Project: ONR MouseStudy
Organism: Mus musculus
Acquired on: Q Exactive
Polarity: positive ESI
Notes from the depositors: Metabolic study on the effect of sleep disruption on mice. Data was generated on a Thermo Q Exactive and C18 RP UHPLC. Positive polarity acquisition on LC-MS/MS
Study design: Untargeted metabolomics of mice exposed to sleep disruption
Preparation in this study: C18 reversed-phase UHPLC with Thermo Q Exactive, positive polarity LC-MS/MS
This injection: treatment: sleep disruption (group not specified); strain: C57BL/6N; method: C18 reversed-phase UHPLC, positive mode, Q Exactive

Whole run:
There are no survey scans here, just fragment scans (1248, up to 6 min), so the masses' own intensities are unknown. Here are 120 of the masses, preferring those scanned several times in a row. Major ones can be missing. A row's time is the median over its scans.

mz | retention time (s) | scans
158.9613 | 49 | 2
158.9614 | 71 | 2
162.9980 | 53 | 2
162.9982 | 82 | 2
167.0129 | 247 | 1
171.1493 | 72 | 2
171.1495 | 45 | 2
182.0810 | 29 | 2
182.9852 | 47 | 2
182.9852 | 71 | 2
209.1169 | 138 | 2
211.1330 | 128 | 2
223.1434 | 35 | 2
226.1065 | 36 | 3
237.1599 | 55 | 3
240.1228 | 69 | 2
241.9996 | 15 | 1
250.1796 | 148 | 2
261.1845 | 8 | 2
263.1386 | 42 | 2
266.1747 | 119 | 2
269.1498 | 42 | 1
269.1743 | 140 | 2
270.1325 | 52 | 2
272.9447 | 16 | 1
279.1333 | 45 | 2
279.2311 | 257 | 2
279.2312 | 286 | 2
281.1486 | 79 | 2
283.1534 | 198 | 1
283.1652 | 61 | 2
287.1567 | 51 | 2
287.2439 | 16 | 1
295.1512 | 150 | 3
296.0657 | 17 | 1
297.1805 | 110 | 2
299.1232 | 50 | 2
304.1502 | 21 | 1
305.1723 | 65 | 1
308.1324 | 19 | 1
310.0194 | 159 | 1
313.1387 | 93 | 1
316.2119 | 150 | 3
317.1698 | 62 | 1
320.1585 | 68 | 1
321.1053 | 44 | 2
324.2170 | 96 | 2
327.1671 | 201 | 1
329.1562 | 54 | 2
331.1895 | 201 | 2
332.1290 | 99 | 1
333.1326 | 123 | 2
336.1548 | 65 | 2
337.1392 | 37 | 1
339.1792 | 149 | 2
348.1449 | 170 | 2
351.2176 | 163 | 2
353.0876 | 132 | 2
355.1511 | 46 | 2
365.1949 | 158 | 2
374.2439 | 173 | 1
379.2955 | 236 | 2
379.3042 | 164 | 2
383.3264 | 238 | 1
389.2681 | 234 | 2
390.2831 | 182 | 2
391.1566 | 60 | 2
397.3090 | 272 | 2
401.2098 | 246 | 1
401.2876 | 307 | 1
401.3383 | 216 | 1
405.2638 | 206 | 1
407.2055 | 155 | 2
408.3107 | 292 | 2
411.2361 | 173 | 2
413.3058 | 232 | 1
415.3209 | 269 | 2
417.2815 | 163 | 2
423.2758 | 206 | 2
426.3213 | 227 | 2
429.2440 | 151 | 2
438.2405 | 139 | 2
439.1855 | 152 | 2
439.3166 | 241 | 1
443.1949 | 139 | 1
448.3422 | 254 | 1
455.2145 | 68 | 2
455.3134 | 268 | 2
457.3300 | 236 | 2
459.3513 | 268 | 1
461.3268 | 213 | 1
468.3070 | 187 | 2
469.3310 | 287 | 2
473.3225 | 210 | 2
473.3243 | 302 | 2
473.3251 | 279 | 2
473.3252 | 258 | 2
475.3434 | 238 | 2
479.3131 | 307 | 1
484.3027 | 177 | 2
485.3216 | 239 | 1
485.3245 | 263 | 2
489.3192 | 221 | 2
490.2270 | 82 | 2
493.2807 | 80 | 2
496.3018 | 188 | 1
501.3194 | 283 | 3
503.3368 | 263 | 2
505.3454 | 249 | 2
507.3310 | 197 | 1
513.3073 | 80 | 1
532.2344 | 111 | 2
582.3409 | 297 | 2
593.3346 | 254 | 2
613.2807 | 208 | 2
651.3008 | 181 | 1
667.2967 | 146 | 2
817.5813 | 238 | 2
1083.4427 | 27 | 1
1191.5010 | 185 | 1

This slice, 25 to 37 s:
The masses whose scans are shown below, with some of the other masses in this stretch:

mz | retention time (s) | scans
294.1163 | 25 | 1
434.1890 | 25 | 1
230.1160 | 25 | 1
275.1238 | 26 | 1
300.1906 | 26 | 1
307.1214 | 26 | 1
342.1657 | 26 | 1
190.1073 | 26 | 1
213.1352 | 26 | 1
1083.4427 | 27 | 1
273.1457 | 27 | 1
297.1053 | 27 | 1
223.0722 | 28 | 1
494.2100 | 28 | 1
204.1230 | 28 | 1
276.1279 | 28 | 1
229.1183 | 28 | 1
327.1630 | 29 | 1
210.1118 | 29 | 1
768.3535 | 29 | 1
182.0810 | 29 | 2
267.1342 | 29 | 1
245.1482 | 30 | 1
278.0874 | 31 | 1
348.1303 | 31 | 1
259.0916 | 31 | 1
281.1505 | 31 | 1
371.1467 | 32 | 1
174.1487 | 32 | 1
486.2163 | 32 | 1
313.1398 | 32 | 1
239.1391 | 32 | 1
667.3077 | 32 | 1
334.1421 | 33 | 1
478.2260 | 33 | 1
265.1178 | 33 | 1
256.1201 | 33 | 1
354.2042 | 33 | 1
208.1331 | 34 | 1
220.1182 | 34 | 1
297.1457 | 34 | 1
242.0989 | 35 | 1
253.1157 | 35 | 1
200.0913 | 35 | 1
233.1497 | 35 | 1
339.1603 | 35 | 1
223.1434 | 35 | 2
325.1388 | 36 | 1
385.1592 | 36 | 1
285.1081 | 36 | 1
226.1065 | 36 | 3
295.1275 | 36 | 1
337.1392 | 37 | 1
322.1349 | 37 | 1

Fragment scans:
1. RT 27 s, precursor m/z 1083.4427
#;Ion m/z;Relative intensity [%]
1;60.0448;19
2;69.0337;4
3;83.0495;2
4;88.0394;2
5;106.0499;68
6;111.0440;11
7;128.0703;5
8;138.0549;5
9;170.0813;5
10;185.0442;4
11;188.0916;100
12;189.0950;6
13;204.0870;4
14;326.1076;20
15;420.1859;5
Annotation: Small ions: 106.0499 C3H8NO3+, 60.0448 C2H6NO+.

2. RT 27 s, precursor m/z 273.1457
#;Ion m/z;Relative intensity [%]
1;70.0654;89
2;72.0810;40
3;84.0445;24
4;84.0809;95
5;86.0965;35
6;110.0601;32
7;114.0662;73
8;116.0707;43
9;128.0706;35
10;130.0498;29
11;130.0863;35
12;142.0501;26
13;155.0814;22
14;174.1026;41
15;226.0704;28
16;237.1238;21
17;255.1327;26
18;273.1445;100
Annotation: Ion C12H21N2O5+, likely [M+H]+ of C12H20N2O5; structure open. (p = 0.71).
Ranked candidates for C12H20N2O5 [M+H]+:
  NC(CCCCC(=O)O)C(=O)N1CCCC1C(=O)O: 0.11
  not listed: 0.89
Fragment ions:
  m/z 70.0654 C4H8N+
  m/z 72.0810 C4H10N+
  m/z 84.0445 C4H6NO+ loss of C8H15NO4
  m/z 84.0809 C5H10N+ loss of C7H11NO5
  m/z 86.0965 C5H12N+ loss of C7H9NO5
  m/z 110.0601 C6H8NO+ loss of C6H13NO4
  m/z 116.0707 C5H10NO2+ loss of C7H11NO3
  m/z 128.0706 C6H10NO2+ loss of C6H11NO3
  m/z 130.0498 C5H8NO3+ loss of C7H13NO2
  m/z 130.0863 C6H12NO2+ loss of C6H9NO3
  m/z 142.0501 C6H8NO3+ loss of C6H13NO2
  m/z 155.0814 C7H11N2O2+ loss of C5H10O3
  m/z 237.1238 C12H17N2O3+ loss of 2 H2O
  m/z 255.1327 C12H19N2O4+ loss of H2O
  m/z 273.1445 C12H21N2O5+ precursor

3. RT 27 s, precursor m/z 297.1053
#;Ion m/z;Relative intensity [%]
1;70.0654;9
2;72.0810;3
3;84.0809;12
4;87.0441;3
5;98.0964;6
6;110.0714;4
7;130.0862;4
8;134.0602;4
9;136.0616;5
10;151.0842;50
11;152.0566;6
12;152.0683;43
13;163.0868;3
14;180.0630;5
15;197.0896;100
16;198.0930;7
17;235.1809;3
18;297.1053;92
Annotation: Ion C11H18N2NaO6+, likely [M+Na]+ of C11H18N2O6; structure open. (p = 0.91).
Ranked candidates for C11H18N2O6 [M+Na]+:
  CC(=O)NCCCC(NC(=O)CCC(=O)O)C(=O)O (in silico): 0.12
  not listed: 0.88
Fragment ions:
  m/z 70.0654 C4H8N+
  m/z 84.0809 C5H10N+
  m/z 98.0964 C6H12N+ loss of C5H6NNaO6
  m/z 134.0602 C8H8NO+
  m/z 136.0616 C4H10NO4+ loss of C7H8NNaO2
  m/z 151.0842 C6H12N2NaO+ loss of C5H6O5
  m/z 152.0683 C6H11NNaO2+ loss of C5H7NO4
  m/z 180.0630 C7H11NNaO3+ loss of C4H7NO3
  m/z 197.0896 C7H14N2NaO3+ loss of C4H4O3
  m/z 297.1053 C11H18N2NaO6+ precursor

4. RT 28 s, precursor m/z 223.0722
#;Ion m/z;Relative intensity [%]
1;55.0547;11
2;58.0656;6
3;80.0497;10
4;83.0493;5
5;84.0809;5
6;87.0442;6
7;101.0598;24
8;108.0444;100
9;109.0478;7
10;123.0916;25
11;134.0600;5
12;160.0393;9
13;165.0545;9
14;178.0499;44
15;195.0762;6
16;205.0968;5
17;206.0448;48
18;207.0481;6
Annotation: Ion formula probably C10H11N2O4+. (p = 0.64).
Fragment ions:
  m/z 55.0547 C4H7+ loss of C6H4N2O4
  m/z 80.0497 C5H6N+ loss of C5H5NO4
  m/z 83.0493 C5H7O+ loss of C5H4N2O3
  m/z 87.0442 C4H7O2+ loss of C6H4N2O2
  m/z 108.0444 C6H6NO+ loss of C4H5NO3
  m/z 123.0916 C7H11N2+ loss of C3O4
  m/z 134.0600 C8H8NO+ loss of C2H3NO3
  m/z 160.0393 C9H6NO2+ loss of CH5NO2
  m/z 165.0545 C9H9O3+ loss of CH2N2O
  m/z 178.0499 C9H8NO3+ loss of CH3NO
  m/z 195.0762 C9H11N2O3+ loss of CO
  m/z 206.0448 C10H8NO4+ loss of NH3

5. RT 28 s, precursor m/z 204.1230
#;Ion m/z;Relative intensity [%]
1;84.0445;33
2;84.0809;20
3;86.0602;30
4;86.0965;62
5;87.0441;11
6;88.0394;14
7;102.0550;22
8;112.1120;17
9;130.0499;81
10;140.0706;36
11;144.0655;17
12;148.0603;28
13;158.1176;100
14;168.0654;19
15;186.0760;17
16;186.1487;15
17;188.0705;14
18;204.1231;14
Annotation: The ion is C9H18NO4+. (p = 1.00).
Fragment ions:
  m/z 84.0445 C4H6NO+ loss of C5H12O3
  m/z 84.0809 C5H10N+ loss of C4H8O4
  m/z 86.0602 C4H8NO+ loss of C5H10O3
  m/z 86.0965 C5H12N+ loss of C4H6O4
  m/z 87.0441 C4H7O2+ loss of C5H11NO2
  m/z 88.0394 C3H6NO2+ loss of C6H12O2
  m/z 102.0550 C4H8NO2+ loss of C5H10O2
  m/z 112.1120 C7H14N+ loss of C2H4O4
  m/z 130.0499 C5H8NO3+ loss of C4H10O
  m/z 140.0706 C7H10NO2+
  m/z 144.0655 C6H10NO3+ loss of C3H8O
  m/z 148.0603 C5H10NO4+ loss of C4H8
  m/z 158.1176 C8H16NO2+ loss of CH2O2
  m/z 204.1231 C9H18NO4+ precursor

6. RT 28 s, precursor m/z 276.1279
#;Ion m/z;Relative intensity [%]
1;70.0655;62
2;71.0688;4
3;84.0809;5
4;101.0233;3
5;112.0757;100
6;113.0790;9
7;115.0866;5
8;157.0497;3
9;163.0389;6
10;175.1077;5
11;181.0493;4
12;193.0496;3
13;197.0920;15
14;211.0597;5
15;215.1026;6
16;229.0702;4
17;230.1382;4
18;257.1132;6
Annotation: Ion C11H19N2O6+, likely [M+H]+ of C11H18N2O6; structure open. What was isolated is the M+1 isotope of that ion. (p = 0.71)

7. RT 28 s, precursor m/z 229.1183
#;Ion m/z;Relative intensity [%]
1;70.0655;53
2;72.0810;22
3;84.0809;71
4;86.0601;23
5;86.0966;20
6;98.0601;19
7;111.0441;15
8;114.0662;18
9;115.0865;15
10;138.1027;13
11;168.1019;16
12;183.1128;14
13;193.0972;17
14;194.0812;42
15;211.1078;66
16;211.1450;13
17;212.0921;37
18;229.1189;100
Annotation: The ion is C10H17N2O4+. (p = 0.99).
Fragment ions:
  m/z 70.0655 C4H8N+ loss of C6H9NO4
  m/z 72.0810 C4H10N+ loss of C6H7NO4
  m/z 84.0809 C5H10N+ loss of C5H7NO4
  m/z 86.0601 C4H8NO+ loss of C6H9NO3
  m/z 86.0966 C5H12N+ loss of C5H5NO4
  m/z 98.0601 C5H8NO+ loss of C5H9NO3
  m/z 111.0441 C6H7O2+ loss of C4H10N2O2
  m/z 115.0865 C5H11N2O+ loss of C5H6O3
  m/z 168.1019 C9H14NO2+ loss of CH3NO2
  m/z 183.1128 C9H15N2O2+ loss of CH2O2
  m/z 193.0972 C10H13N2O2+ loss of 2 H2O
  m/z 194.0812 C10H12NO3+ loss of H2O + NH3
  m/z 211.1078 C10H15N2O3+ loss of H2O
  m/z 212.0921 C10H14NO4+ loss of NH3
  m/z 229.1189 C10H17N2O4+ precursor

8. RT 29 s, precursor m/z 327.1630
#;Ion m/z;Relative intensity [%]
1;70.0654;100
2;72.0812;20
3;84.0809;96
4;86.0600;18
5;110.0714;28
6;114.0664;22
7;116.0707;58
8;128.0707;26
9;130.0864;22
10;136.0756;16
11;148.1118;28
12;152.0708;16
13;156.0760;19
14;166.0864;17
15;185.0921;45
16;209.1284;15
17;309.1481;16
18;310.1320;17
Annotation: Small ions: 148.1118 C10H14N+, 116.0707 C5H10NO2+, 86.0600 C4H8NO+, 84.0809 C5H10N+, 72.0812 C4H10N+, 70.0654 C4H8N+. Possible markers: 84.0809 (lysine or pipecolate immonium), 70.0654 (proline immonium).

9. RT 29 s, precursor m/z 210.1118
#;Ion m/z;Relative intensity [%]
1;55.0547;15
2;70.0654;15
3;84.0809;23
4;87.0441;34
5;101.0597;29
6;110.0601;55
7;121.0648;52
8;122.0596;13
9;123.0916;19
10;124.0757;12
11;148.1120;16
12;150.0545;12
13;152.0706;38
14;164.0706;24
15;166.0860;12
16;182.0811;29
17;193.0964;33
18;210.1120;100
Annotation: Ion C11H16NO3+, likely [M+H]+ of C11H15NO3; structure open. (p = 0.70).
Fragment ions:
  m/z 55.0547 C4H7+ loss of C7H9NO3
  m/z 70.0654 C4H8N+ loss of C7H8O3
  m/z 84.0809 C5H10N+ loss of C6H6O3
  m/z 87.0441 C4H7O2+ loss of C7H9NO
  m/z 101.0597 C5H9O2+ loss of C6H7NO
  m/z 110.0601 C6H8NO+ loss of C5H8O2
  m/z 121.0648 C8H9O+ loss of C3H7NO2
  m/z 122.0596 C7H8NO+ loss of C4H8O2
  m/z 124.0757 C7H10NO+ loss of C4H6O2
  m/z 148.1120 C10H14N+ loss of CH2O3
  m/z 150.0545 C8H8NO2+ loss of C3H8O
  m/z 152.0706 C8H10NO2+ loss of C3H6O
  m/z 164.0706 C9H10NO2+ loss of C2H6O
  m/z 166.0860 C9H12NO2+ loss of C2H4O
  m/z 182.0811 C9H12NO3+ loss of C2H4
  m/z 210.1120 C11H16NO3+ precursor

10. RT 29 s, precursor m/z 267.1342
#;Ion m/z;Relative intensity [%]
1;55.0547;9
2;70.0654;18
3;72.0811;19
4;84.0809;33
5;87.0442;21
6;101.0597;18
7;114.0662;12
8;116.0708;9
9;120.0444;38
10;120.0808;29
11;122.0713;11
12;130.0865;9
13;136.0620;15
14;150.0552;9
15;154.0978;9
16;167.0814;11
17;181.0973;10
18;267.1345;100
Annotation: Ion C13H19N2O4+, likely [M+H]+ of C13H18N2O4; structure open. (p = 0.95).
Fragment ions:
  m/z 55.0547 C4H7+
  m/z 70.0654 C4H8N+ loss of C9H11NO4
  m/z 72.0811 C4H10N+ loss of C9H9NO4
  m/z 84.0809 C5H10N+ loss of C8H9NO4
  m/z 87.0442 C4H7O2+ loss of C9H12N2O2
  m/z 101.0597 C5H9O2+ loss of C8H10N2O2
  m/z 116.0708 C5H10NO2+ loss of C8H9NO2
  m/z 120.0444 C7H6NO+ loss of C6H13NO3
  m/z 120.0808 C8H10N+ loss of C5H9NO4
  m/z 130.0865 C6H12NO2+ loss of C7H7NO2
  m/z 150.0552 C8H8NO2+ loss of C5H11NO2
  m/z 167.0814 C8H11N2O2+ loss of C5H8O2
  m/z 181.0973 C9H13N2O2+ loss of C4H6O2
  m/z 267.1345 C13H19N2O4+ precursor

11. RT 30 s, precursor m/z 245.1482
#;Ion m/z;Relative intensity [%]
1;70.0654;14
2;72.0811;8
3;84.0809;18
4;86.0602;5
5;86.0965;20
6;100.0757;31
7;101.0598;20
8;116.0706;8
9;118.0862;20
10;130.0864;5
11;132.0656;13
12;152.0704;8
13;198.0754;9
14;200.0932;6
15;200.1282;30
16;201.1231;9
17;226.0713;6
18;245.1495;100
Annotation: Ion C11H21N2O4+, likely [M+H]+ of C11H20N2O4; structure open. (p = 0.95). Class: Carboxylic acids and derivatives.
Fragment ions:
  m/z 70.0654 C4H8N+ loss of C7H13NO4
  m/z 72.0811 C4H10N+ loss of C7H11NO4
  m/z 84.0809 C5H10N+ loss of C6H11NO4
  m/z 86.0602 C4H8NO+ loss of C7H13NO3
  m/z 86.0965 C5H12N+ loss of C6H9NO4
  m/z 100.0757 C5H10NO+ loss of C6H11NO3
  m/z 101.0598 C5H9O2+ loss of C6H12N2O2
  m/z 116.0706 C5H10NO2+ loss of C6H11NO2
  m/z 118.0862 C5H12NO2+ loss of C6H9NO2
  m/z 130.0864 C6H12NO2+ loss of C5H9NO2
  m/z 132.0656 C5H10NO3+ loss of C6H11NO
  m/z 152.0704 C8H10NO2+
  m/z 200.1282 C10H18NO3+ loss of CH3NO
  m/z 201.1231 C9H17N2O3+ loss of C2H4O
  m/z 245.1495 C11H21N2O4+ precursor

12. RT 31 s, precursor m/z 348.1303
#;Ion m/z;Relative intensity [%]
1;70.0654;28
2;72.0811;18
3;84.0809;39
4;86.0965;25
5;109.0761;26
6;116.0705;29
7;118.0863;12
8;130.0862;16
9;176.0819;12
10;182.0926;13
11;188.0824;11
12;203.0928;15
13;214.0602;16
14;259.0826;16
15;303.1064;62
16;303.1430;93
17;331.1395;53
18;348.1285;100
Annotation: Ion formula probably C14H22NO9+. A better scan would help confirm this. (p = 0.69).
Fragment ions:
  m/z 182.0926 C10H14O3+•
  m/z 188.0824 C12H12O2+•
  m/z 203.0928 C9H15O5+ loss of C5H7NO4
  m/z 259.0826 C11H15O7+ loss of C3H7NO2
  m/z 303.1064 C13H19O8+ loss of CH3NO
  m/z 348.1285 C14H22NO9+ precursor

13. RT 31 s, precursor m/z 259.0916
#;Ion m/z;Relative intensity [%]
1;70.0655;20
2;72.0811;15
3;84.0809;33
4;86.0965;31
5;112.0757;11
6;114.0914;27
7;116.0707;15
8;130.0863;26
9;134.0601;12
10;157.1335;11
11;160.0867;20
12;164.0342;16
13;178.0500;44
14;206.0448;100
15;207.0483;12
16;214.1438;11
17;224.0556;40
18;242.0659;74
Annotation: The ion is C10H15N2O6+. (p = 1.00).
Fragment ions:
  m/z 70.0655 C4H8N+ loss of C6H7NO6
  m/z 72.0811 C4H10N+ loss of C6H5NO6
  m/z 84.0809 C5H10N+ loss of C5H5NO6
  m/z 86.0965 C5H12N+ loss of C5H3NO6
  m/z 112.0757 C6H10NO+ loss of C4H5NO5
  m/z 114.0914 C6H12NO+ loss of C4H3NO5
  m/z 116.0707 C5H10NO2+ loss of C5H5NO4
  m/z 130.0863 C6H12NO2+ loss of C4H3NO4
  m/z 134.0601 C8H8NO+ loss of C2H7NO5
  m/z 164.0342 C8H6NO3+
  m/z 178.0500 C9H8NO3+
  m/z 206.0448 C10H8NO4+ loss of 2 H2O + NH3
  m/z 224.0556 C10H10NO5+ loss of H2O + NH3
  m/z 242.0659 C10H12NO6+ loss of NH3

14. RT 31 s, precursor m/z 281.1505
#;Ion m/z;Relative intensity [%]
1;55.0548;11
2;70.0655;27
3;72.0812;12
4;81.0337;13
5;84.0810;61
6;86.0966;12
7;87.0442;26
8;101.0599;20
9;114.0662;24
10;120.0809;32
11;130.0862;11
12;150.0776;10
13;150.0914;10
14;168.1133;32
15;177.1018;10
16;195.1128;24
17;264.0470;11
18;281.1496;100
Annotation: Ion formula probably C14H21N2O4+. A better scan would help confirm this. (p = 0.88).
Fragment ions:
  m/z 55.0548 C4H7+
  m/z 70.0655 C4H8N+
  m/z 72.0812 C4H10N+
  m/z 81.0337 C5H5O+
  m/z 84.0810 C5H10N+ loss of C9H11NO4
  m/z 86.0966 C5H12N+ loss of C9H9NO4
  m/z 87.0442 C4H7O2+ loss of C10H14N2O2
  m/z 101.0599 C5H9O2+ loss of C9H12N2O2
  m/z 120.0809 C8H10N+ loss of C6H11NO4
  m/z 130.0862 C6H12NO2+ loss of C8H9NO2
  m/z 150.0914 C9H12NO+ loss of C5H9NO3
  m/z 177.1018 C10H13N2O+ loss of C4H8O3
  m/z 195.1128 C10H15N2O2+ loss of C4H6O2
  m/z 281.1496 C14H21N2O4+ precursor

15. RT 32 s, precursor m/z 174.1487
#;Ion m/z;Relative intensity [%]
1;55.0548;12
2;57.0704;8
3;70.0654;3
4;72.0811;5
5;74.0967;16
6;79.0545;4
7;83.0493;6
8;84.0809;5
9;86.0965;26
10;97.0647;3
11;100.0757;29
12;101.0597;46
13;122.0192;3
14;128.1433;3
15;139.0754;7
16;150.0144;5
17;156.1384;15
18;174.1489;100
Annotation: Ion C9H20NO2+, likely [M+H]+ of C9H19NO2; structure open. (p = 0.93).
Fragment ions:
  m/z 55.0548 C4H7+ loss of C5H13NO2
  m/z 57.0704 C4H9+ loss of C5H11NO2
  m/z 70.0654 C4H8N+ loss of C5H12O2
  m/z 72.0811 C4H10N+ loss of C5H10O2
  m/z 74.0967 C4H12N+ loss of C5H8O2
  m/z 79.0545 C6H7+
  m/z 83.0493 C5H7O+
  m/z 84.0809 C5H10N+ loss of C4H10O2
  m/z 86.0965 C5H12N+ loss of C4H8O2
  m/z 97.0647 C6H9O+
  m/z 100.0757 C5H10NO+ loss of C4H10O
  m/z 101.0597 C5H9O2+ loss of C4H11N
  m/z 128.1433 C8H18N+ loss of CH2O2
  m/z 156.1384 C9H18NO+ loss of H2O
  m/z 174.1489 C9H20NO2+ precursor

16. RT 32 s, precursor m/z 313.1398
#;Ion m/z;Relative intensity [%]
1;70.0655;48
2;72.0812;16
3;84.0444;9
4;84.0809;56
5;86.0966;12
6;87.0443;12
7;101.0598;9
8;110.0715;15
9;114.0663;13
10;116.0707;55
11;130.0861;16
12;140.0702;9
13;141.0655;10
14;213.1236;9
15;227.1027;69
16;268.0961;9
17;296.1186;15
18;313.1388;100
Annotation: Tentative formulas, best first: C14H21N2O6+ 0.88. The first would be C14H20N2O6 as [M+H]+. Under C14H21N2O6+: peaks explained: 227.1027 C10H15N2O4+, 213.1236 C10H17N2O3+, 141.0655 C6H9N2O2+, 140.0702 C7H10NO2+, 130.0861 C6H12NO2+, 116.0707 C5H10NO2+, 101.0598 C5H9O2+, 87.0443 C4H7O2+, 86.0966 C5H12N+, 84.0809 C5H10N+, 84.0444 C4H6NO+, 72.0812 C4H10N+, 70.0655 C4H8N+.

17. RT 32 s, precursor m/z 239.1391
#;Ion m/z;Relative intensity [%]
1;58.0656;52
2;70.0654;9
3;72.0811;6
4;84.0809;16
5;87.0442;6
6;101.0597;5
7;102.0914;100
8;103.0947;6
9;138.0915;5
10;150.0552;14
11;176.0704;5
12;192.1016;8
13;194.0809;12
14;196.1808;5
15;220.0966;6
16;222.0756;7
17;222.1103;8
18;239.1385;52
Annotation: The ion is C12H19N2O3+. (p = 0.99).
Fragment ions:
  m/z 58.0656 C3H8N+ loss of C9H11NO3
  m/z 70.0654 C4H8N+ loss of C8H11NO3
  m/z 72.0811 C4H10N+ loss of C8H9NO3
  m/z 84.0809 C5H10N+ loss of C7H9NO3
  m/z 87.0442 C4H7O2+ loss of C8H12N2O
  m/z 101.0597 C5H9O2+ loss of C7H10N2O
  m/z 102.0914 C5H12NO+ loss of C7H7NO2
  m/z 138.0915 C8H12NO+ loss of C4H7NO2
  m/z 150.0552 C8H8NO2+ loss of C4H11NO
  m/z 176.0704 C10H10NO2+
  m/z 192.1016 C11H14NO2+ loss of CH5NO
  m/z 194.0809 C10H12NO3+ loss of C2H7N
  m/z 239.1385 C12H19N2O3+ precursor

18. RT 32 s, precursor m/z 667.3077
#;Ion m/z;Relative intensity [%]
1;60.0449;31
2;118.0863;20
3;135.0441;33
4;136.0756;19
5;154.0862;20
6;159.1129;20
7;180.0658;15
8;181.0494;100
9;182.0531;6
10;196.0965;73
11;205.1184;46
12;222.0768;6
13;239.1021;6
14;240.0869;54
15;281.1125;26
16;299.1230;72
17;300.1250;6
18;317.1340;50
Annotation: Small ions: 118.0863 C5H12NO2+, 60.0449 C2H6NO+.

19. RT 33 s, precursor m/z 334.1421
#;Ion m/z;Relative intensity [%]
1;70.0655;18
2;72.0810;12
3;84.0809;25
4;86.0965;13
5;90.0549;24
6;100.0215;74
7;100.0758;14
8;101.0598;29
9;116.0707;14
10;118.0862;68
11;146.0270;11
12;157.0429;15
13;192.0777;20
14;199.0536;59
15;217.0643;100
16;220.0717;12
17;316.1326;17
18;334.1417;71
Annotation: Ion formula probably C16H20N3O5+. A better scan would help confirm this. (p = 0.66).
Fragment ions:
  m/z 70.0655 C4H8N+
  m/z 72.0810 C4H10N+
  m/z 84.0809 C5H10N+
  m/z 86.0965 C5H12N+
  m/z 90.0549 C3H8NO2+
  m/z 100.0758 C5H10NO+
  m/z 101.0598 C5H9O2+
  m/z 116.0707 C5H10NO2+
  m/z 118.0862 C5H12NO2+
  m/z 192.0777 C9H10N3O2+ loss of C7H10O3
  m/z 220.0717 C10H10N3O3+ loss of C6H10O2
  m/z 334.1417 C16H20N3O5+ precursor

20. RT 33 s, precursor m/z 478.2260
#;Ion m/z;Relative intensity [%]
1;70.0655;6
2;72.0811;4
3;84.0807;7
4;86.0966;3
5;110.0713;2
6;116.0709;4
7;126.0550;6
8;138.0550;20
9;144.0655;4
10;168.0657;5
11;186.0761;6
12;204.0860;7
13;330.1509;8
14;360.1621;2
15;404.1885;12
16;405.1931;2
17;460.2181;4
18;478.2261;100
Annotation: Neutral losses: H2O to 460.2181. Tentative formulas, best first: C25H36NO6S+ 0.60; C19H37NNaO11+ 0.38. The first would be C25H35NO6S as [M+H]+. Under C25H36NO6S+: peaks explained: 460.2181 C25H34NO5S+, 404.1885 C22H30NO4S+, 360.1621 C20H26NO3S+, 204.0860 C8H14NO5+, 186.0761 C8H12NO4+, 168.0657 C8H10NO3+, 144.0655 C6H10NO3+, 138.0550 C7H8NO2+, 126.0550 C6H8NO2+, 116.0709 C5H10NO2+, 86.0966 C5H12N+, 84.0807 C5H10N+, 72.0811 C4H10N+, 70.0655 C4H8N+.

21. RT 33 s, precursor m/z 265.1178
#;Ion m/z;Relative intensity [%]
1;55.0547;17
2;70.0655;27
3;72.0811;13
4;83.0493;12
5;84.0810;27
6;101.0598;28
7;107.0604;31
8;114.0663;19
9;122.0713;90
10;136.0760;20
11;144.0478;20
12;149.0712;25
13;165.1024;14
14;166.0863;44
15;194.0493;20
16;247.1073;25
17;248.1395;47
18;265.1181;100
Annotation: Ion formula probably C13H17N2O4+. (p = 0.81).
Fragment ions:
  m/z 55.0547 C4H7+
  m/z 70.0655 C4H8N+ loss of C9H9NO4
  m/z 72.0811 C4H10N+ loss of C9H7NO4
  m/z 83.0493 C5H7O+ loss of C8H10N2O3
  m/z 84.0810 C5H10N+ loss of C8H7NO4
  m/z 101.0598 C5H9O2+ loss of C8H8N2O2
  m/z 107.0604 C6H7N2+ loss of C7H10O4
  m/z 136.0760 C8H10NO+ loss of C5H7NO3
  m/z 149.0712 C8H9N2O+ loss of C5H8O3
  m/z 165.1024 C9H13N2O+ loss of C4H4O3
  m/z 166.0863 C9H12NO2+ loss of C4H5NO2
  m/z 247.1073 C13H15N2O3+ loss of H2O
  m/z 265.1181 C13H17N2O4+ precursor

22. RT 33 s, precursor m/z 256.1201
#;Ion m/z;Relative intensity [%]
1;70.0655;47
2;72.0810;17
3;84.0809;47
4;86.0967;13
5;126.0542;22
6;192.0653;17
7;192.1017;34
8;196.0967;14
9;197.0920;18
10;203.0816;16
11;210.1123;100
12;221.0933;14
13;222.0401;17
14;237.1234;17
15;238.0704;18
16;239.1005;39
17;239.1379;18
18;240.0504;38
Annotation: Small ions: 86.0967 C5H12N+, 84.0809 C5H10N+, 72.0810 C4H10N+, 70.0655 C4H8N+. Possible markers: 84.0809 (lysine or pipecolate immonium), 70.0655 (proline immonium).

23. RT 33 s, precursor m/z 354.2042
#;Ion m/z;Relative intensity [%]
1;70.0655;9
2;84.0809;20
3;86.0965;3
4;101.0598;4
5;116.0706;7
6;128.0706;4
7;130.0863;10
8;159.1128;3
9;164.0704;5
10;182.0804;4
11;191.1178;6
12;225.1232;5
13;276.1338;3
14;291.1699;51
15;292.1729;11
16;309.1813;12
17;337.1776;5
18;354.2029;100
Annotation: Small ions: 116.0706 C5H10NO2+, 86.0965 C5H12N+, 84.0809 C5H10N+, 70.0655 C4H8N+. Possible markers: 84.0809 (lysine or pipecolate immonium), 70.0655 (proline immonium). Tentative formulas, best first: C17H28N3O5+ 0.46.

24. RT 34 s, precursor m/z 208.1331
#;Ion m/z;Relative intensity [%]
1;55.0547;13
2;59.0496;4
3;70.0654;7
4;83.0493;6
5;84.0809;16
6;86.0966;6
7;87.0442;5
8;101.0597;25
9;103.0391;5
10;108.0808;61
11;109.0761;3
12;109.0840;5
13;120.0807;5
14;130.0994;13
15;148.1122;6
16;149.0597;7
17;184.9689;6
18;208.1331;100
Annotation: The ion is C12H18NO2+. (p = 0.97).
Fragment ions:
  m/z 55.0547 C4H7+ loss of C8H11NO2
  m/z 59.0496 C3H7O+ loss of C9H11NO
  m/z 70.0654 C4H8N+ loss of C8H10O2
  m/z 83.0493 C5H7O+ loss of C7H11NO
  m/z 84.0809 C5H10N+ loss of C7H8O2
  m/z 86.0966 C5H12N+ loss of C7H6O2
  m/z 87.0442 C4H7O2+ loss of C8H11N
  m/z 101.0597 C5H9O2+ loss of C7H9N
  m/z 108.0808 C7H10N+ loss of C5H8O2
  m/z 120.0807 C8H10N+ loss of C4H8O2
  m/z 148.1122 C10H14N+ loss of C2H4O2
  m/z 149.0597 C9H9O2+ loss of C3H9N
  m/z 208.1331 C12H18NO2+ precursor

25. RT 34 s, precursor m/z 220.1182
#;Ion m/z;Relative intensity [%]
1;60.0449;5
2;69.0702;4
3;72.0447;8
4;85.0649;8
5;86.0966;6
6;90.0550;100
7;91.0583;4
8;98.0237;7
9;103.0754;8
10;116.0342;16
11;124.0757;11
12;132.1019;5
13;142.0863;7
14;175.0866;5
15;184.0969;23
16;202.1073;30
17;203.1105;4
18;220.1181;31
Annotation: C9H17NO5, seen as [M+H]+. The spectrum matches pantothenic acid, CC(C)(CO)C(O)C(=O)NCCC(=O)O (MSI level 2).
Fragment ions:
  m/z 69.0702 C5H9+ loss of C4H9NO5
  m/z 72.0447 C3H6NO+ loss of C6H12O4
  m/z 85.0649 C5H9O+ loss of C4H9NO4
  m/z 86.0966 C5H12N+ loss of C4H6O5
  m/z 90.0550 C3H8NO2+ loss of C6H10O3
  m/z 98.0237 C4H4NO2+
  m/z 103.0754 C5H11O2+ (*C(O)C(C)(C)CO)
  m/z 116.0342 C4H6NO3+ (*C(=O)NCCC(=O)O)
  m/z 124.0757 C7H10NO+
  m/z 142.0863 C7H12NO2+ loss of C2H6O3
  m/z 184.0969 C9H14NO3+ loss of 2 H2O
  m/z 202.1073 C9H16NO4+ loss of H2O
  m/z 220.1181 C9H18NO5+ precursor

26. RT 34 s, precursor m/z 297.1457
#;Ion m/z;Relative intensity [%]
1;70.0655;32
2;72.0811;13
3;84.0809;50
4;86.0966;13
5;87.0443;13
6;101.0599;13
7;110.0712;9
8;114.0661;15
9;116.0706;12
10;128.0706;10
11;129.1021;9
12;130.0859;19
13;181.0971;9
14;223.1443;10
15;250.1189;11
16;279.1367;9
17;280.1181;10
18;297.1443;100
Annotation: Ion formula probably C14H21N2O5+. A better scan would help confirm this. (p = 0.87).
Ranked candidates for C14H20N2O5 [M+H]+:
  NCCCC(NC(Cc1ccc(O)cc1)C(=O)O)C(=O)O: 0.36
  not listed: 0.64
Fragment ions:
  m/z 70.0655 C4H8N+
  m/z 72.0811 C4H10N+
  m/z 84.0809 C5H10N+
  m/z 86.0966 C5H12N+
  m/z 87.0443 C4H7O2+
  m/z 101.0599 C5H9O2+ loss of C9H12N2O3
  m/z 116.0706 C5H10NO2+ loss of C9H11NO3
  m/z 128.0706 C6H10NO2+ loss of C8H11NO3
  m/z 129.1021 C6H13N2O+ loss of C8H8O4
  m/z 130.0859 C6H12NO2+ loss of C8H9NO3
  m/z 181.0971 C9H13N2O2+ loss of C5H8O3
  m/z 223.1443 C12H19N2O2+ loss of C2H2O3
  m/z 280.1181 C14H18NO5+ loss of NH3
  m/z 297.1443 C14H21N2O5+ precursor

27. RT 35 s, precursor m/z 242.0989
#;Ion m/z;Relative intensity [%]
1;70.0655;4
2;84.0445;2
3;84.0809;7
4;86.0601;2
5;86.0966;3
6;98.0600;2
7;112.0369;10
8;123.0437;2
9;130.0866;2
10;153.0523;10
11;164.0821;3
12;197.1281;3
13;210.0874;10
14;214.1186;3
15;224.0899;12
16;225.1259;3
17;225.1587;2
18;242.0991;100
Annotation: Appears at about the same time as scan 25, and the two masses fit one molecule, C9H17NO5, as [M+H]+ there and [M+Na]+ here. The ion is then C9H17NNaO5+.
Ranked candidates for C9H17NO5 [M+Na]+:
  pantothenic acid, CC(C)(CO)C(O)C(=O)NCCC(=O)O: 0.28
  not listed: 0.72
Fragment ions:
  m/z 70.0655 C4H8N+ loss of C5H9NaO5
  m/z 84.0445 C4H6NO+ loss of C5H11NaO4
  m/z 84.0809 C5H10N+ loss of C4H7NaO5
  m/z 86.0601 C4H8NO+ loss of C5H9NaO4
  m/z 86.0966 C5H12N+ loss of C4H5NaO5
  m/z 98.0600 C5H8NO+ loss of C4H9NaO4
  m/z 112.0369 C3H7NNaO2+ loss of C6H10O3
  m/z 123.0437 C7H7O2+
  m/z 130.0866 C6H12NO2+ loss of C3H5NaO3
  m/z 153.0523 C6H10NaO3+ loss of C3H7NO2
  m/z 224.0899 C9H15NNaO4+ loss of H2O
  m/z 242.0991 C9H17NNaO5+ precursor

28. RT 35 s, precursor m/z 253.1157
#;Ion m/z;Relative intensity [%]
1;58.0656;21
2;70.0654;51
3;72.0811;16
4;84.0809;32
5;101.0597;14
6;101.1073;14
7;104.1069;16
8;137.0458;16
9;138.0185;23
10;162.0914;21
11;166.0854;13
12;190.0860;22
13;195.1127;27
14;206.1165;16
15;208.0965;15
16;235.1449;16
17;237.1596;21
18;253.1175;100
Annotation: [M+Na]+ of C10H18N2O4; best candidate, uncertain: N,N'-Diacetyl-lysine, CC(=O)NCCCCC(NC(C)=O)C(=O)O. (p = 0.62).
Ranked candidates for C10H18N2O4 [M+Na]+:
  N,N'-Diacetyl-lysine, CC(=O)NCCCCC(NC(C)=O)C(=O)O: 0.62
  not listed: 0.38
Fragment ions:
  m/z 58.0656 C3H8N+ loss of C7H10NNaO4
  m/z 70.0654 C4H8N+ loss of C6H10NNaO4
  m/z 72.0811 C4H10N+ loss of C6H8NNaO4
  m/z 84.0809 C5H10N+ loss of C5H8NNaO4
  m/z 101.0597 C5H9O2+ loss of C5H9N2NaO2
  m/z 101.1073 C5H13N2+ loss of C5H5NaO4
  m/z 104.1069 C5H14NO+ loss of C5H4NNaO3
  m/z 138.0185 C6H4NO3+
  m/z 162.0914 C10H12NO+
  m/z 166.0854 C9H12NO2+
  m/z 195.1127 C10H15N2O2+
  m/z 253.1175 C10H18N2NaO4+ precursor

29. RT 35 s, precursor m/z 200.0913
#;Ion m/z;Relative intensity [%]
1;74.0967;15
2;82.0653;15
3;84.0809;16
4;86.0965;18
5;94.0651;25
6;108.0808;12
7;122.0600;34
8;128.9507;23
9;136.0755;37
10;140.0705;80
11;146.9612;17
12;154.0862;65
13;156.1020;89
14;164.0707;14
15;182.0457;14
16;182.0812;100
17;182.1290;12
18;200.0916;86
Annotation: The ion is C9H14NO4+. (p = 1.00).
Fragment ions:
  m/z 82.0653 C5H8N+ loss of C4H6O4
  m/z 84.0809 C5H10N+ loss of C4H4O4
  m/z 86.0965 C5H12N+ loss of C4H2O4
  m/z 94.0651 C6H8N+ loss of C3H6O4
  m/z 108.0808 C7H10N+ loss of C2H4O4
  m/z 122.0600 C7H8NO+ loss of C2H6O3
  m/z 136.0755 C8H10NO+ loss of CH2O2 + H2O
  m/z 140.0705 C7H10NO2+ loss of C2H4O2
  m/z 154.0862 C8H12NO2+ loss of CH2O2
  m/z 156.1020 C8H14NO2+ loss of CO2
  m/z 164.0707 C9H10NO2+ loss of 2 H2O
  m/z 182.0812 C9H12NO3+ loss of H2O
  m/z 200.0916 C9H14NO4+ precursor

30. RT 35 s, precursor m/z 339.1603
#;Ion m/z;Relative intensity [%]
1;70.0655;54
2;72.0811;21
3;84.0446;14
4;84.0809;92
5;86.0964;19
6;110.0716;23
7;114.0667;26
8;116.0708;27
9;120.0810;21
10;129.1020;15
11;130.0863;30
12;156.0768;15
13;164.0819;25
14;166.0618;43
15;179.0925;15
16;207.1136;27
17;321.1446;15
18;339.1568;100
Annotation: Small ions: 120.0810 C8H10N+, 116.0708 C5H10NO2+, 86.0964 C5H12N+, 84.0809 C5H10N+, 84.0446 C4H6NO+, 72.0811 C4H10N+, 70.0655 C4H8N+. Possible markers: 120.0810 (phenylalanine immonium), 86.0964 (leucine or isoleucine immonium), 84.0809 (lysine or pipecolate immonium).

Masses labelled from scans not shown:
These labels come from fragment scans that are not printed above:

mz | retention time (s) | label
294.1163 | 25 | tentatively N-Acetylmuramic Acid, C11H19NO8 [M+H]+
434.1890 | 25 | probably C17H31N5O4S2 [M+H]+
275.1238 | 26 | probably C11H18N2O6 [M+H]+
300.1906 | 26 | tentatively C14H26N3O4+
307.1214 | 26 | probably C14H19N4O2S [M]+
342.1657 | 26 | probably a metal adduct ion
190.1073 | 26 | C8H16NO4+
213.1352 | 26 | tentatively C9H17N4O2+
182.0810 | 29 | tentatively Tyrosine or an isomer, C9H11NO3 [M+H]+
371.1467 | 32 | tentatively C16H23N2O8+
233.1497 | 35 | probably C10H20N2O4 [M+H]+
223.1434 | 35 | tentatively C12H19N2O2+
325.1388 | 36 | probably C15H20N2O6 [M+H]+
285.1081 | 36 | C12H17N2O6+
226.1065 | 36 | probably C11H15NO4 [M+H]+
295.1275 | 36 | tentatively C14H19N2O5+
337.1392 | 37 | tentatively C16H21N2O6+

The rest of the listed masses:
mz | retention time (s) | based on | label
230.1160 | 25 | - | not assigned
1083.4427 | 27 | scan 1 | not assigned
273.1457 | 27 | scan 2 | probably C12H20N2O5 [M+H]+
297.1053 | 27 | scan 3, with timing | probably [M+Na]+ of the molecule that gives 275.1238 (C11H18N2O6)
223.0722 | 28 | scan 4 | tentatively C10H11N2O4+
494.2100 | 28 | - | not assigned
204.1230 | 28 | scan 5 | C9H18NO4+
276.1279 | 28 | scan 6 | perhaps an isotope peak of C11H19N2O6+
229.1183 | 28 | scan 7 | C10H17N2O4+
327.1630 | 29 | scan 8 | not assigned
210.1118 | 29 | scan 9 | probably C11H15NO3 [M+H]+
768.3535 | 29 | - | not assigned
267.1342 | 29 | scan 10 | probably C13H18N2O4 [M+H]+
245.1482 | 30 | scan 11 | probably C11H20N2O4 [M+H]+
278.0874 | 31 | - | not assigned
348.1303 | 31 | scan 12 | tentatively C14H22NO9+
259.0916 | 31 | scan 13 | C10H15N2O6+
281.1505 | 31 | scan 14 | tentatively C14H21N2O4+
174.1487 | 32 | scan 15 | probably C9H19NO2 [M+H]+
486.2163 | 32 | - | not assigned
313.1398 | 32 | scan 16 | not assigned
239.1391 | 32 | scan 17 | C12H19N2O3+
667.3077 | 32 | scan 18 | not assigned
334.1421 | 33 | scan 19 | tentatively C16H20N3O5+
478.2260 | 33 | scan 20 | not assigned
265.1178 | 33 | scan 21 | tentatively C13H17N2O4+
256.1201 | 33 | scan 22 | not assigned
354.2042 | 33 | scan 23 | not assigned
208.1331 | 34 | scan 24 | C12H18NO2+
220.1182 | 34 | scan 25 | putatively pantothenic acid, C9H17NO5 [M+H]+
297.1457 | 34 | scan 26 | tentatively C14H21N2O5+
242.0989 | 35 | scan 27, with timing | probably [M+Na]+ of the molecule that gives 220.1182 (putatively pantothenic acid)
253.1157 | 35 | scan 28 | tentatively N,N'-Diacetyl-lysine, C10H18N2O4 [M+Na]+
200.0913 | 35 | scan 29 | C9H14NO4+
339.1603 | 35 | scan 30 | not assigned
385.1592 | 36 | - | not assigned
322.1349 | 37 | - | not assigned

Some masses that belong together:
- At 26 s, 2 masses probably come from one molecule, C11H18N2O6: 275.1238 [M+H]+ and 297.1053 [M+Na]+.
- At 34 s, 2 masses probably come from one molecule, putatively pantothenic acid (C9H17NO5): 220.1182 [M+H]+ and 242.0989 [M+Na]+.